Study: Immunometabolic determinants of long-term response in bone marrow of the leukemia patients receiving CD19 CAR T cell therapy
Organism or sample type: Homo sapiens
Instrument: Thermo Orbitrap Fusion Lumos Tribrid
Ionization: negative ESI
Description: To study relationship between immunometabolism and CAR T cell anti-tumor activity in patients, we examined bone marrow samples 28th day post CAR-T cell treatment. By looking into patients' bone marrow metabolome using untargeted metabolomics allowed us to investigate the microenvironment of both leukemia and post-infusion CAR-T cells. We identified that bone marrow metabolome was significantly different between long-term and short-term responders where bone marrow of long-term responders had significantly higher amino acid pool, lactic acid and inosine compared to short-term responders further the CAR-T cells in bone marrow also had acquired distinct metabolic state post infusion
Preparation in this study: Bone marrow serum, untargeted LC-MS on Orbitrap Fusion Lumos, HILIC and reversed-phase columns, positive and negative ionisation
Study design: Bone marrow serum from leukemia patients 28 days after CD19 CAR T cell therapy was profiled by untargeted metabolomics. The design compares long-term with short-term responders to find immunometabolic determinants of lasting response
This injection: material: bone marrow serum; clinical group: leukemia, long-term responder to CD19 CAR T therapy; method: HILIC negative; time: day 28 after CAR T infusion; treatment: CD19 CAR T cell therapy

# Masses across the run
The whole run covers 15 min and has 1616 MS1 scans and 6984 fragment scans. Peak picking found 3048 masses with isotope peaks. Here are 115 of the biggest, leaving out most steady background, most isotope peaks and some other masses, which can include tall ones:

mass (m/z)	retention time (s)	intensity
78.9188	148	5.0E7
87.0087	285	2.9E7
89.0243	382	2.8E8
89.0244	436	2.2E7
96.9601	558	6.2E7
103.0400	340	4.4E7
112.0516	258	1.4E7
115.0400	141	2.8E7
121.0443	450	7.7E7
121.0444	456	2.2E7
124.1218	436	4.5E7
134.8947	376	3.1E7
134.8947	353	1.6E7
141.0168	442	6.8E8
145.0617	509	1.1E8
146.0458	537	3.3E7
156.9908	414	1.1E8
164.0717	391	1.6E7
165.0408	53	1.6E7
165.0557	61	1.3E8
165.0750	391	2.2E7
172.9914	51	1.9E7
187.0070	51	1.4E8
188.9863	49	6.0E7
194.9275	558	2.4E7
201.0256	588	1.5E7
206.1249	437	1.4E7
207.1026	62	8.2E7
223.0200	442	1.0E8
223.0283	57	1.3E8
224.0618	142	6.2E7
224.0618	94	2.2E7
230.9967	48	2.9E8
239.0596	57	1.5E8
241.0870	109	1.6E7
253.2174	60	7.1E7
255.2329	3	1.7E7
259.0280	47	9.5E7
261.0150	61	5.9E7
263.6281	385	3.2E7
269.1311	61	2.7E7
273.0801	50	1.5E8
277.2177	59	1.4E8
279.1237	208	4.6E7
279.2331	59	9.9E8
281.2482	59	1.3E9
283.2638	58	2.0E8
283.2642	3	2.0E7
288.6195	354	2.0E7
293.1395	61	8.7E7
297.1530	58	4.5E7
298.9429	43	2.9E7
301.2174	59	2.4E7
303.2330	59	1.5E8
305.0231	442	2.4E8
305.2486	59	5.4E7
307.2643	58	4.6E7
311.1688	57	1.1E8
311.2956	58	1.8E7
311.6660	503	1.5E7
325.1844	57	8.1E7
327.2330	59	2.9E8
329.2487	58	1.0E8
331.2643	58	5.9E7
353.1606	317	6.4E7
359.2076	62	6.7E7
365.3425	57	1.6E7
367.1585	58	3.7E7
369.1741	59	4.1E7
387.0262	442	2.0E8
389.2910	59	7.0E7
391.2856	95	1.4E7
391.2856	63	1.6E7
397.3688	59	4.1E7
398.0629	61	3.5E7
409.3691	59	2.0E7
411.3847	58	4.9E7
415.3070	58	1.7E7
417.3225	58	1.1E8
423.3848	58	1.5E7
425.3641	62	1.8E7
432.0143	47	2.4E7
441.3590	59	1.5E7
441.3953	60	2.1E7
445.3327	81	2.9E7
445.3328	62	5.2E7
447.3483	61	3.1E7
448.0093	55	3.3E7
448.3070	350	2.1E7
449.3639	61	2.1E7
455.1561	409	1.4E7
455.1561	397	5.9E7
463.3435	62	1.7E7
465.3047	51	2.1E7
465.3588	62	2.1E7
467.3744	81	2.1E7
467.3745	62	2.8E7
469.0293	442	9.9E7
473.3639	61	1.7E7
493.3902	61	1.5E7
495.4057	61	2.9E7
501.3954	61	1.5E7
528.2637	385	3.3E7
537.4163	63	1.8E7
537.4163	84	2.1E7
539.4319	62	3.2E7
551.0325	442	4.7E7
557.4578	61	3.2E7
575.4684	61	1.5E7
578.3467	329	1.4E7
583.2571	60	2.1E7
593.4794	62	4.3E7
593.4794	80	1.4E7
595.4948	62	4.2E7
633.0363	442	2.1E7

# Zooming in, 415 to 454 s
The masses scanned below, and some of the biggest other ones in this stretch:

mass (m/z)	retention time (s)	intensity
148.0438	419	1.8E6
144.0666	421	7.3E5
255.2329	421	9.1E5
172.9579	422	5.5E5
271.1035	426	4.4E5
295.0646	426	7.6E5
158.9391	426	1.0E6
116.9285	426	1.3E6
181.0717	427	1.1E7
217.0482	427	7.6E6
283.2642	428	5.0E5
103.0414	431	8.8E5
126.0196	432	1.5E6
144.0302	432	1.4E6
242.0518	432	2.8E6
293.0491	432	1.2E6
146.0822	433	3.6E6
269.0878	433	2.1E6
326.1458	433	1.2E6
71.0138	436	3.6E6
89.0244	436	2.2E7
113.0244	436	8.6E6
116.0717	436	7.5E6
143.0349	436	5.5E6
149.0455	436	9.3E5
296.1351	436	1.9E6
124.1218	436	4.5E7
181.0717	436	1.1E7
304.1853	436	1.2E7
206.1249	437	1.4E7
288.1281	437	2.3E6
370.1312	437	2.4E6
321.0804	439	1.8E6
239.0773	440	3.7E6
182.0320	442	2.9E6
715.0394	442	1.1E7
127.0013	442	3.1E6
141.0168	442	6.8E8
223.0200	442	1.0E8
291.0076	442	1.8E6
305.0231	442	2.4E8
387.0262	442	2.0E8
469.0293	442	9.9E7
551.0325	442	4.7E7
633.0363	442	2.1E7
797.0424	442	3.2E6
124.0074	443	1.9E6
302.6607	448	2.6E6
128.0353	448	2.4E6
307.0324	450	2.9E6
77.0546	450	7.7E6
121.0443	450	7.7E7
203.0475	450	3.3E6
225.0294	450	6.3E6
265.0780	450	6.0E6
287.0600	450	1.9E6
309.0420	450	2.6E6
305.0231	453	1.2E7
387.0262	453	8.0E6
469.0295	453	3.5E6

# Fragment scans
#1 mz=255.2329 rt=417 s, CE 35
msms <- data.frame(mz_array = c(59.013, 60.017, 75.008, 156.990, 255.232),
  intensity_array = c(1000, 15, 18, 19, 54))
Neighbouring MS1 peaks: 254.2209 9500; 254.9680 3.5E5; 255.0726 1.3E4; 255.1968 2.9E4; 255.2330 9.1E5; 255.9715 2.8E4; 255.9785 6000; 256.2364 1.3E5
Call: Likely formula C16H32O2 ([M-H]-, ion C16H31O2-).
Peak formulas, by exact mass: 59.013: C2H3O2-; 255.232: C16H31O2- precursor

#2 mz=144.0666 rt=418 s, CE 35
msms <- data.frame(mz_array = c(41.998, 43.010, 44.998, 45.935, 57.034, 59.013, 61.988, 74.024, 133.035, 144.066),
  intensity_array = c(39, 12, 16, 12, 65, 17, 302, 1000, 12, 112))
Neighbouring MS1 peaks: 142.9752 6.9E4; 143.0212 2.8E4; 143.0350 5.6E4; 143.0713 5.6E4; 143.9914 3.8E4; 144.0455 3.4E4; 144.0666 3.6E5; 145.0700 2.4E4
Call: The ion is C6H10NO3-.
Peak formulas, by exact mass: 57.034: C3H5O- (C3H5NO2 lost); 74.024: C2H4NO2- (C4H6O lost); 144.066: C6H10NO3- precursor

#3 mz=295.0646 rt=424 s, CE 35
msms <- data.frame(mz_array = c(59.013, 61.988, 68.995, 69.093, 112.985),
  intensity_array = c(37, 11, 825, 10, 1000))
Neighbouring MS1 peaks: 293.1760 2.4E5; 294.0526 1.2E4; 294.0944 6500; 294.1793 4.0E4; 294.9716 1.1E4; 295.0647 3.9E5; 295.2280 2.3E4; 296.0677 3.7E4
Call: Likely formula C6H14O6 ([M+CF3COO]-, ion C8H14F3O8-). Another ion of the same compound would help confirm this.
Peak formulas, by exact mass: 68.995: CF3-; 112.985: C2F3O2-

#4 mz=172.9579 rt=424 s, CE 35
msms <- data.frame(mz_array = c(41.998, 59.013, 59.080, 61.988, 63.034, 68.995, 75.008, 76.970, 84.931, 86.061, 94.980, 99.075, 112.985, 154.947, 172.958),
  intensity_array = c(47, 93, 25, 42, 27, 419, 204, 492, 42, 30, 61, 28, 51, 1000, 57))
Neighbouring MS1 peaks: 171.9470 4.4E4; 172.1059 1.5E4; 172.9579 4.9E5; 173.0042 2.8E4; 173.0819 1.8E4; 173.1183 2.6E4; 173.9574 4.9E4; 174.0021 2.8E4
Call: Likely inorganic or metal-containing ion.

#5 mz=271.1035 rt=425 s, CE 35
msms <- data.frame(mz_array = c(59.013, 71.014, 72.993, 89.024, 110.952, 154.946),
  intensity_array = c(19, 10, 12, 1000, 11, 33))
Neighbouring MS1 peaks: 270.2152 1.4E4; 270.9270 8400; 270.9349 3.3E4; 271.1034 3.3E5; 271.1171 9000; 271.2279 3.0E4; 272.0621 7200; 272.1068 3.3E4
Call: The ion is C9H19O9-.
Peak formulas, by exact mass: 89.024: C3H5O3-

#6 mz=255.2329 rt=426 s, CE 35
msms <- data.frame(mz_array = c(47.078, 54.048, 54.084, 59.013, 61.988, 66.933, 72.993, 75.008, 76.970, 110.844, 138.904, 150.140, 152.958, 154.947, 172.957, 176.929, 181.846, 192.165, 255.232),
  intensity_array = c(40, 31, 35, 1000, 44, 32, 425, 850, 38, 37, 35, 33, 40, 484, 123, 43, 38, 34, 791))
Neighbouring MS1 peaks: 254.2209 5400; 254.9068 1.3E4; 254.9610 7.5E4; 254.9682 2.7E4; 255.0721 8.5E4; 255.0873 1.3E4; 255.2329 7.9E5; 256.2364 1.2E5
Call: Likely formula C16H32O2 ([M-H]-, ion C16H31O2-). Some main peaks are unassigned, so the spectrum may be mixed.

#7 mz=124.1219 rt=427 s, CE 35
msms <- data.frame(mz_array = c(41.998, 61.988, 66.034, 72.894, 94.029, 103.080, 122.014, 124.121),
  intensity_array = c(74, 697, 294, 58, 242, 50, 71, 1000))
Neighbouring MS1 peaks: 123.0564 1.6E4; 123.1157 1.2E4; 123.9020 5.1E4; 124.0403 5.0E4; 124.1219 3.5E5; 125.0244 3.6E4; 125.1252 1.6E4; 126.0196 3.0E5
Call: Formula: undetermined. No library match.

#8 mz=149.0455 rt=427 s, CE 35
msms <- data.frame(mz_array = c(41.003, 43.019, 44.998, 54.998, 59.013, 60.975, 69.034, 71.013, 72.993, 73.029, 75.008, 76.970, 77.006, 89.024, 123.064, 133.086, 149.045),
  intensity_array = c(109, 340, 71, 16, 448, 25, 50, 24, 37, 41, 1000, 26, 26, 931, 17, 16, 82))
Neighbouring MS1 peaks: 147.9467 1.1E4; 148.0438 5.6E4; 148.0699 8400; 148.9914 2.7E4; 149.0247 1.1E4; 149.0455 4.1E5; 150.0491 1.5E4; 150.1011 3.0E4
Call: Tentative composition C5H9O5-. Another ion of the same compound would help confirm this.
Peak formulas, by exact mass: 41.003: C2HO-; 43.019: C2H3O-; 44.998: CHO2-; 59.013: C2H3O2- (C3H6O3 lost); 69.034: C4H5O- (CH4O4 lost); 73.029: C3H5O2- (C2H4O3 lost); 75.008: C2H3O3- (C3H6O2 lost); 89.024: C3H5O3- (C2H4O2 lost); 149.045: C5H9O5- precursor

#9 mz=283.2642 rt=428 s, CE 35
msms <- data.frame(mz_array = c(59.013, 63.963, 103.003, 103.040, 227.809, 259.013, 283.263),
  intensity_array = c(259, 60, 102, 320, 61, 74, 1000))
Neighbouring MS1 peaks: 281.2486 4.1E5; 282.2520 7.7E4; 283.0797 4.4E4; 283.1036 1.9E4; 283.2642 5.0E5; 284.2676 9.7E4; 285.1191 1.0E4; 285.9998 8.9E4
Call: The ion is C18H35O2-.

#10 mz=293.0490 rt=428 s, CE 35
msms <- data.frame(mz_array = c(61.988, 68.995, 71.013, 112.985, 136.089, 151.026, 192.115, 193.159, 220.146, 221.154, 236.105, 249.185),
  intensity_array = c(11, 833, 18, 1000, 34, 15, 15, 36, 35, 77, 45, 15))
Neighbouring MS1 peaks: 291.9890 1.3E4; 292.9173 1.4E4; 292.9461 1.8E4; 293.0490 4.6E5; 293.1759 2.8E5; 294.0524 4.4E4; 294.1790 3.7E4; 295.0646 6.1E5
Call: Tentatively O=C(OCC(O)C(O)C(O)CO)C(F)(F)F (C7H11F3O6, [M+HCOO]-).
Peak formulas, by exact mass: 68.995: CF3-; 112.985: C2F3O2-
Structure candidates for C7H11F3O6 [M+HCOO]-, most likely first: O=C(OCC(O)C(O)C(O)CO)C(F)(F)F: 63%; none of these: 37%

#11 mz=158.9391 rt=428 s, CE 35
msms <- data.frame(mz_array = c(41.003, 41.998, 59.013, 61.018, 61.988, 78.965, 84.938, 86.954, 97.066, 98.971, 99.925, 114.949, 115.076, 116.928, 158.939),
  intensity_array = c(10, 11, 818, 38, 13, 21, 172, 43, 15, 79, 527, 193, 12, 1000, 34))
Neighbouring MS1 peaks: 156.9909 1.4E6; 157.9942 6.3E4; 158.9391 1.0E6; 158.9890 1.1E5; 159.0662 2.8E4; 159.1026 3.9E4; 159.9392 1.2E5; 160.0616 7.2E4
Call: Likely inorganic or metal-containing ion.

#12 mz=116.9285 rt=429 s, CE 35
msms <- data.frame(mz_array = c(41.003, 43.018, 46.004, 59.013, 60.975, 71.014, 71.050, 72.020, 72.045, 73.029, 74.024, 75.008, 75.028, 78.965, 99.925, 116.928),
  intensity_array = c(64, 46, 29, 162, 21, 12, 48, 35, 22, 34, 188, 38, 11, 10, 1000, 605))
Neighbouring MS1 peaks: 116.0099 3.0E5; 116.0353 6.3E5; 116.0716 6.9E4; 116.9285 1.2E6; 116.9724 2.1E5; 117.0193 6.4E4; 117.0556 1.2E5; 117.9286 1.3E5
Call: Formula: undetermined. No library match.

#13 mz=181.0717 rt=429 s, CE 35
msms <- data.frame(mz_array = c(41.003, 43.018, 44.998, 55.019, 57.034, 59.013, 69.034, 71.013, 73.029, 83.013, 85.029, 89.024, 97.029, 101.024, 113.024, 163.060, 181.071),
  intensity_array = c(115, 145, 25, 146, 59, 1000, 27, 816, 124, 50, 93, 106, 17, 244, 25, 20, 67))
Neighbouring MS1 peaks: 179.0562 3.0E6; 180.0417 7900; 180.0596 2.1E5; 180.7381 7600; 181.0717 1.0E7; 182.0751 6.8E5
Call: Elutes with scan 3, and together they fit one molecule, C6H14O6, as [M+CF3COO]- there and [M-H]- here. Level 3: C6H14O6 | [M-H]- | Mannitol or isomer | OCC(O)C(O)C(O)C(O)CO.
Peak formulas, by exact mass: 41.003: C2HO-; 43.018: C2H3O-; 44.998: CHO2-; 55.019: C3H3O-; 57.034: C3H5O-; 59.013: C2H3O2-; 71.013: C3H3O2-; 73.029: C3H5O2-; 83.013: C4H3O2-; 85.029: C4H5O2-; 89.024: C3H5O3- (C3H8O3 lost); 101.024: C4H5O3-; 113.024: C5H5O3-; 163.060: C6H11O5- (H2O lost); 181.071: C6H13O6- precursor

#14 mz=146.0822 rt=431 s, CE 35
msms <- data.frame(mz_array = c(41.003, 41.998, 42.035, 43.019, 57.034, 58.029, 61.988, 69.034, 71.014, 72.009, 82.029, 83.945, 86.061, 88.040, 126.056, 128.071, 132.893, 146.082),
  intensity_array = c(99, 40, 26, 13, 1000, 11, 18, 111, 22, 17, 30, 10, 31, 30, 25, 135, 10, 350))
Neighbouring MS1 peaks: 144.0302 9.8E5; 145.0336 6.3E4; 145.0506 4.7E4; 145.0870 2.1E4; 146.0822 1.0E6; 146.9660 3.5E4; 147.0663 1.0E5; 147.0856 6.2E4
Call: The ion is C6H12NO3-.
Peak formulas, by exact mass: 41.003: C2HO-; 41.998: CNO-; 57.034: C3H5O- (C3H7NO2 lost); 69.034: C4H5O- (C2H7NO2 lost); 128.071: C6H10NO2- (H2O lost); 146.082: C6H12NO3- precursor

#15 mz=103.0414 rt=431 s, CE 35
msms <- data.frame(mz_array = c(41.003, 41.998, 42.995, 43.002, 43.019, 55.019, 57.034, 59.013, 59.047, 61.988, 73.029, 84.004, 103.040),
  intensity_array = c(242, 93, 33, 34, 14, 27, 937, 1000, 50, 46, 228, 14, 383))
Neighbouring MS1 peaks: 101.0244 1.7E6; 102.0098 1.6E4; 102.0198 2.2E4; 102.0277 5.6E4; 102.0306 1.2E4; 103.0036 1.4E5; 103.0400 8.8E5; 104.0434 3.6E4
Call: Small ions: 73.029 C3H5O2-, 59.013 C2H3O2-, 57.034 C3H5O-, 41.003 C2HO-. Formula: undetermined. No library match.

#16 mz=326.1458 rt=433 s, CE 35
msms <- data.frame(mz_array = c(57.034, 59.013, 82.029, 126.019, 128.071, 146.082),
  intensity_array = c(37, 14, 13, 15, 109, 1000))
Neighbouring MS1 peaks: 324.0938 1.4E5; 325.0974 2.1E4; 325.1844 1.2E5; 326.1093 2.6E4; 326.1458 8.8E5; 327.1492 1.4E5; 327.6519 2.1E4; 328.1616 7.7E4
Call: The ion is C12H24NO9-.
Peak formulas, by exact mass: 128.071: C6H10NO2-; 146.082: C6H12NO3-

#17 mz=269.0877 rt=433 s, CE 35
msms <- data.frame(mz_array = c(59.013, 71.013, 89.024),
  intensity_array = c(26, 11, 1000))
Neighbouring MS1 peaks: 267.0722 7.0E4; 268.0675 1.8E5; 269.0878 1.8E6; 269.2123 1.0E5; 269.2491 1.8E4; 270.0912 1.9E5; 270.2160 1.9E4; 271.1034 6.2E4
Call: The ion is C9H17O9-.
Peak formulas, by exact mass: 89.024: C3H5O3-

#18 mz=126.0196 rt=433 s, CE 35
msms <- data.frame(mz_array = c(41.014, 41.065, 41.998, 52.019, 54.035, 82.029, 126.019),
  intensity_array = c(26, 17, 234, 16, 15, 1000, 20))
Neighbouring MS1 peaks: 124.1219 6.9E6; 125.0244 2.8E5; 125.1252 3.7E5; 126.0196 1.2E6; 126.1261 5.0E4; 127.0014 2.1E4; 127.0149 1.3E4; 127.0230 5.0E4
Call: Likely formula C5H5NO3 ([M-H]-, ion C5H4NO3-).
Peak formulas, by exact mass: 41.998: CNO- (C4H4O2 lost); 82.029: C4H4NO- (CO2 lost); 126.019: C5H4NO3- precursor
Structure candidates for C5H5NO3 [M-H]-, most likely first: 5-oxo-1,2-dihydropyrrole-3-carboxylic acid, O=C1C=C(C(=O)O)CN1: 24%; 1H-Pyrrole-2-carboxylic acid, 4,5-dihydro-5-oxo-, O=C1CC=C(C(=O)O)N1: 5%; 4-isocyanatobut-2-enoic acid, O=C=NCC=CC(=O)O: 4%; none of these: 67%

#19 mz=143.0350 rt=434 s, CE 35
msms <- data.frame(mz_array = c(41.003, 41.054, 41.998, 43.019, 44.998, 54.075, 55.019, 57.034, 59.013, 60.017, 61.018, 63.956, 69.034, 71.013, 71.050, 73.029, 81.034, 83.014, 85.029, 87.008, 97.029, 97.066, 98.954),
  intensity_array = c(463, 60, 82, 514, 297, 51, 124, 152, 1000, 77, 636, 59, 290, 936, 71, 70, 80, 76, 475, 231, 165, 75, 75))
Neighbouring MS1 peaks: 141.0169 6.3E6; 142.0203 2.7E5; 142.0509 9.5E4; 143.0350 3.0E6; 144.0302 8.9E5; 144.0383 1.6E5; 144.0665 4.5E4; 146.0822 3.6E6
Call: The ion is C6H7O4-.
Peak formulas, by exact mass: 41.003: C2HO-; 43.019: C2H3O-; 44.998: CHO2- (C5H6O2 lost); 55.019: C3H3O- (C3H4O3 lost); 57.034: C3H5O- (C3H2O3 lost); 59.013: C2H3O2- (C4H4O2 lost); 69.034: C4H5O- (C2H2O3 lost); 71.013: C3H3O2- (C3H4O2 lost); 71.050: C4H7O- (C2O3 lost); 73.029: C3H5O2- (C3H2O2 lost); 81.034: C5H5O- (CH2O3 lost); 83.014: C4H3O2- (C2H4O2 lost); 85.029: C4H5O2- (C2H2O2 lost); 87.008: C3H3O3- (C3H4O lost); 97.029: C5H5O2- (CH2O2 lost)

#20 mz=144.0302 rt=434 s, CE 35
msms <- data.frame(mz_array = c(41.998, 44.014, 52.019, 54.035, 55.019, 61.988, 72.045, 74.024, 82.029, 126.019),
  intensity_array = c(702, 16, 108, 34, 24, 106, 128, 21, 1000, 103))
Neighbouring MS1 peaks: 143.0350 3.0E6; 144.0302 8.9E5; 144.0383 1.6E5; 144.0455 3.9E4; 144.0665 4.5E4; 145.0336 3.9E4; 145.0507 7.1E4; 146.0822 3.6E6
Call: The ion is C5H6NO4-.
Peak formulas, by exact mass: 41.998: CNO-; 52.019: C3H2N- (C2H4O4 lost); 72.045: C3H6NO- (C2O3 lost); 82.029: C4H4NO- (CH2O3 lost); 126.019: C5H4NO3- (H2O lost)

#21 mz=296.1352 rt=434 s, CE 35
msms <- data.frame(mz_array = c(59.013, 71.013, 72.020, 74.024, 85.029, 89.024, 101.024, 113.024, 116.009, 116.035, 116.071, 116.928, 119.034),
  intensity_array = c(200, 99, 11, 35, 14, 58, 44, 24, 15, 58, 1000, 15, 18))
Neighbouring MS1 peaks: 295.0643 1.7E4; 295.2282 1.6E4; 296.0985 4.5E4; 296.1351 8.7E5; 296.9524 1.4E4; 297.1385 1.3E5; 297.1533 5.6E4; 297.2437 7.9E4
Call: Tentative composition C11H22NO8-.
Peak formulas, by exact mass: 59.013: C2H3O2-; 71.013: C3H3O2-; 89.024: C3H5O3-; 101.024: C4H5O3-; 116.035: C4H6NO3-; 116.071: C5H10NO2-

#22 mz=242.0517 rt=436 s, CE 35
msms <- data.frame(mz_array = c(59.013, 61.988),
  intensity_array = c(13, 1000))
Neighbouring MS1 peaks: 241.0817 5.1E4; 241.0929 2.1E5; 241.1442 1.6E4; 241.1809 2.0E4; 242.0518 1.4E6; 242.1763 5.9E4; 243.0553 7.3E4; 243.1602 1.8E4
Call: The ion is C6H12NO9-.

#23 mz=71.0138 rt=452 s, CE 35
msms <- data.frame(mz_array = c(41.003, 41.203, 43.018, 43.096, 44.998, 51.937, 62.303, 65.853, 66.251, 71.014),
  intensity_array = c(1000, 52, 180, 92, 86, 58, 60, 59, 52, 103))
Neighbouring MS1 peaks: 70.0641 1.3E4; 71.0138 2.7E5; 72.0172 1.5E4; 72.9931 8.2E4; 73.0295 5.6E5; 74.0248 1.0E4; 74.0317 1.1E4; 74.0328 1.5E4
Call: This mass peaks at the same time as that of scan 19, whose fragments include this mass, so it may be a piece broken off in the ion source. Without that clue: Tentatively Acrylic acid, C=CC(=O)O (C3H4O2, [M-H]-).
Peak formulas, by exact mass: 41.003: C2HO- (CH2O lost); 43.018: C2H3O- (CO lost); 44.998: CHO2- (C2H2 lost); 71.014: C3H3O2- precursor
Structure candidates for C3H4O2 [M-H]-, most likely first: Acrylic acid, C=CC(=O)O: 59%; none of these: 41%

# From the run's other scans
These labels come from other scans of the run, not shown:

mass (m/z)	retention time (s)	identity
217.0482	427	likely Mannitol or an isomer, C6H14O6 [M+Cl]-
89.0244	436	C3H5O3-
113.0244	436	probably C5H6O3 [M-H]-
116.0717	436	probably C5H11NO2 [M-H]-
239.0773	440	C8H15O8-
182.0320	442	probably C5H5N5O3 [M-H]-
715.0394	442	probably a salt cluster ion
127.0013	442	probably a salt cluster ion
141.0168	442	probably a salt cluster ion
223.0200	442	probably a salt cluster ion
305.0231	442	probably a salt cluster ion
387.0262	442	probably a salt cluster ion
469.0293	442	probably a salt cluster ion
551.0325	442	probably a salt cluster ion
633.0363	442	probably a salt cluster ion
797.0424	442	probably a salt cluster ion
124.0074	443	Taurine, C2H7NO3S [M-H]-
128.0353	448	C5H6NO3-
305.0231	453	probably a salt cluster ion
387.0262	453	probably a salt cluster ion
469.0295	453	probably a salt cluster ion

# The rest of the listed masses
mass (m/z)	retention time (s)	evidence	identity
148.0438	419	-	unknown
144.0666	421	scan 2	C6H10NO3-
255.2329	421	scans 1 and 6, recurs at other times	probably C16H32O2 [M-H]- (perhaps background, or a peak's tail)
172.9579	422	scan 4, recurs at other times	probably an inorganic or metal-containing ion (perhaps background, or a peak's tail)
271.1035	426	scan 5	C9H19O9-
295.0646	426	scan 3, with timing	probably [M+CF3COO]- of the molecule that gives 217.0482 (likely Mannitol or an isomer)
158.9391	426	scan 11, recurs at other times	probably an inorganic or metal-containing ion (perhaps background, or a peak's tail)
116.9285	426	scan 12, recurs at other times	unknown (perhaps background, or a peak's tail)
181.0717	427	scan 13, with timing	probably [M-H]- of the molecule that gives 217.0482 (likely Mannitol or an isomer)
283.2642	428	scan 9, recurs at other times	probably C18H35O2- (perhaps background, or a peak's tail)
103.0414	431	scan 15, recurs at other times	unknown (perhaps background, or a peak's tail)
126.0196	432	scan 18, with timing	C5H4NO3-, probably an in-source fragment of the molecule that gives 144.0302 (C5H6NO4-)
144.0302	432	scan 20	C5H6NO4-
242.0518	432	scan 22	C6H12NO9-
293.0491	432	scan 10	tentatively O=C(OCC(O)C(O)C(O)CO)C(F)(F)F, C7H11F3O6 [M+HCOO]-
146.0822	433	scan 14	C6H12NO3-
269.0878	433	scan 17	C9H17O9-
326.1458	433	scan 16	C12H24NO9-
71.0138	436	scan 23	tentatively Acrylic acid, C3H4O2 [M-H]-
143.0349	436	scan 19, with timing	probably [2M-H]- of the molecule that gives 71.0138 (tentatively Acrylic acid)
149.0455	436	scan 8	tentatively C5H9O5-
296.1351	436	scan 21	tentatively C11H22NO8-
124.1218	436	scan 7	unknown
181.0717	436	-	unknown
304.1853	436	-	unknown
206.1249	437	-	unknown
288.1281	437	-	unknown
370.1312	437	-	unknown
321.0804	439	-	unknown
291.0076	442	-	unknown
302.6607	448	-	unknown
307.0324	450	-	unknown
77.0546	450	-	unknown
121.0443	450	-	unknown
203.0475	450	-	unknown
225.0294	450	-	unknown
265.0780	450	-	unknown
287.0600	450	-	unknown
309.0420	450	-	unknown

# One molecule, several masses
- At 427 s, 3 masses probably come from one molecule, likely Mannitol or an isomer (C6H14O6): 217.0482 [M+Cl]-, 181.0717 [M-H]- and 295.0646 [M+CF3COO]-.
- At 436 s, 2 masses probably come from one molecule, tentatively Acrylic acid (C3H4O2): 71.0138 [M-H]- and 143.0349 [2M-H]-.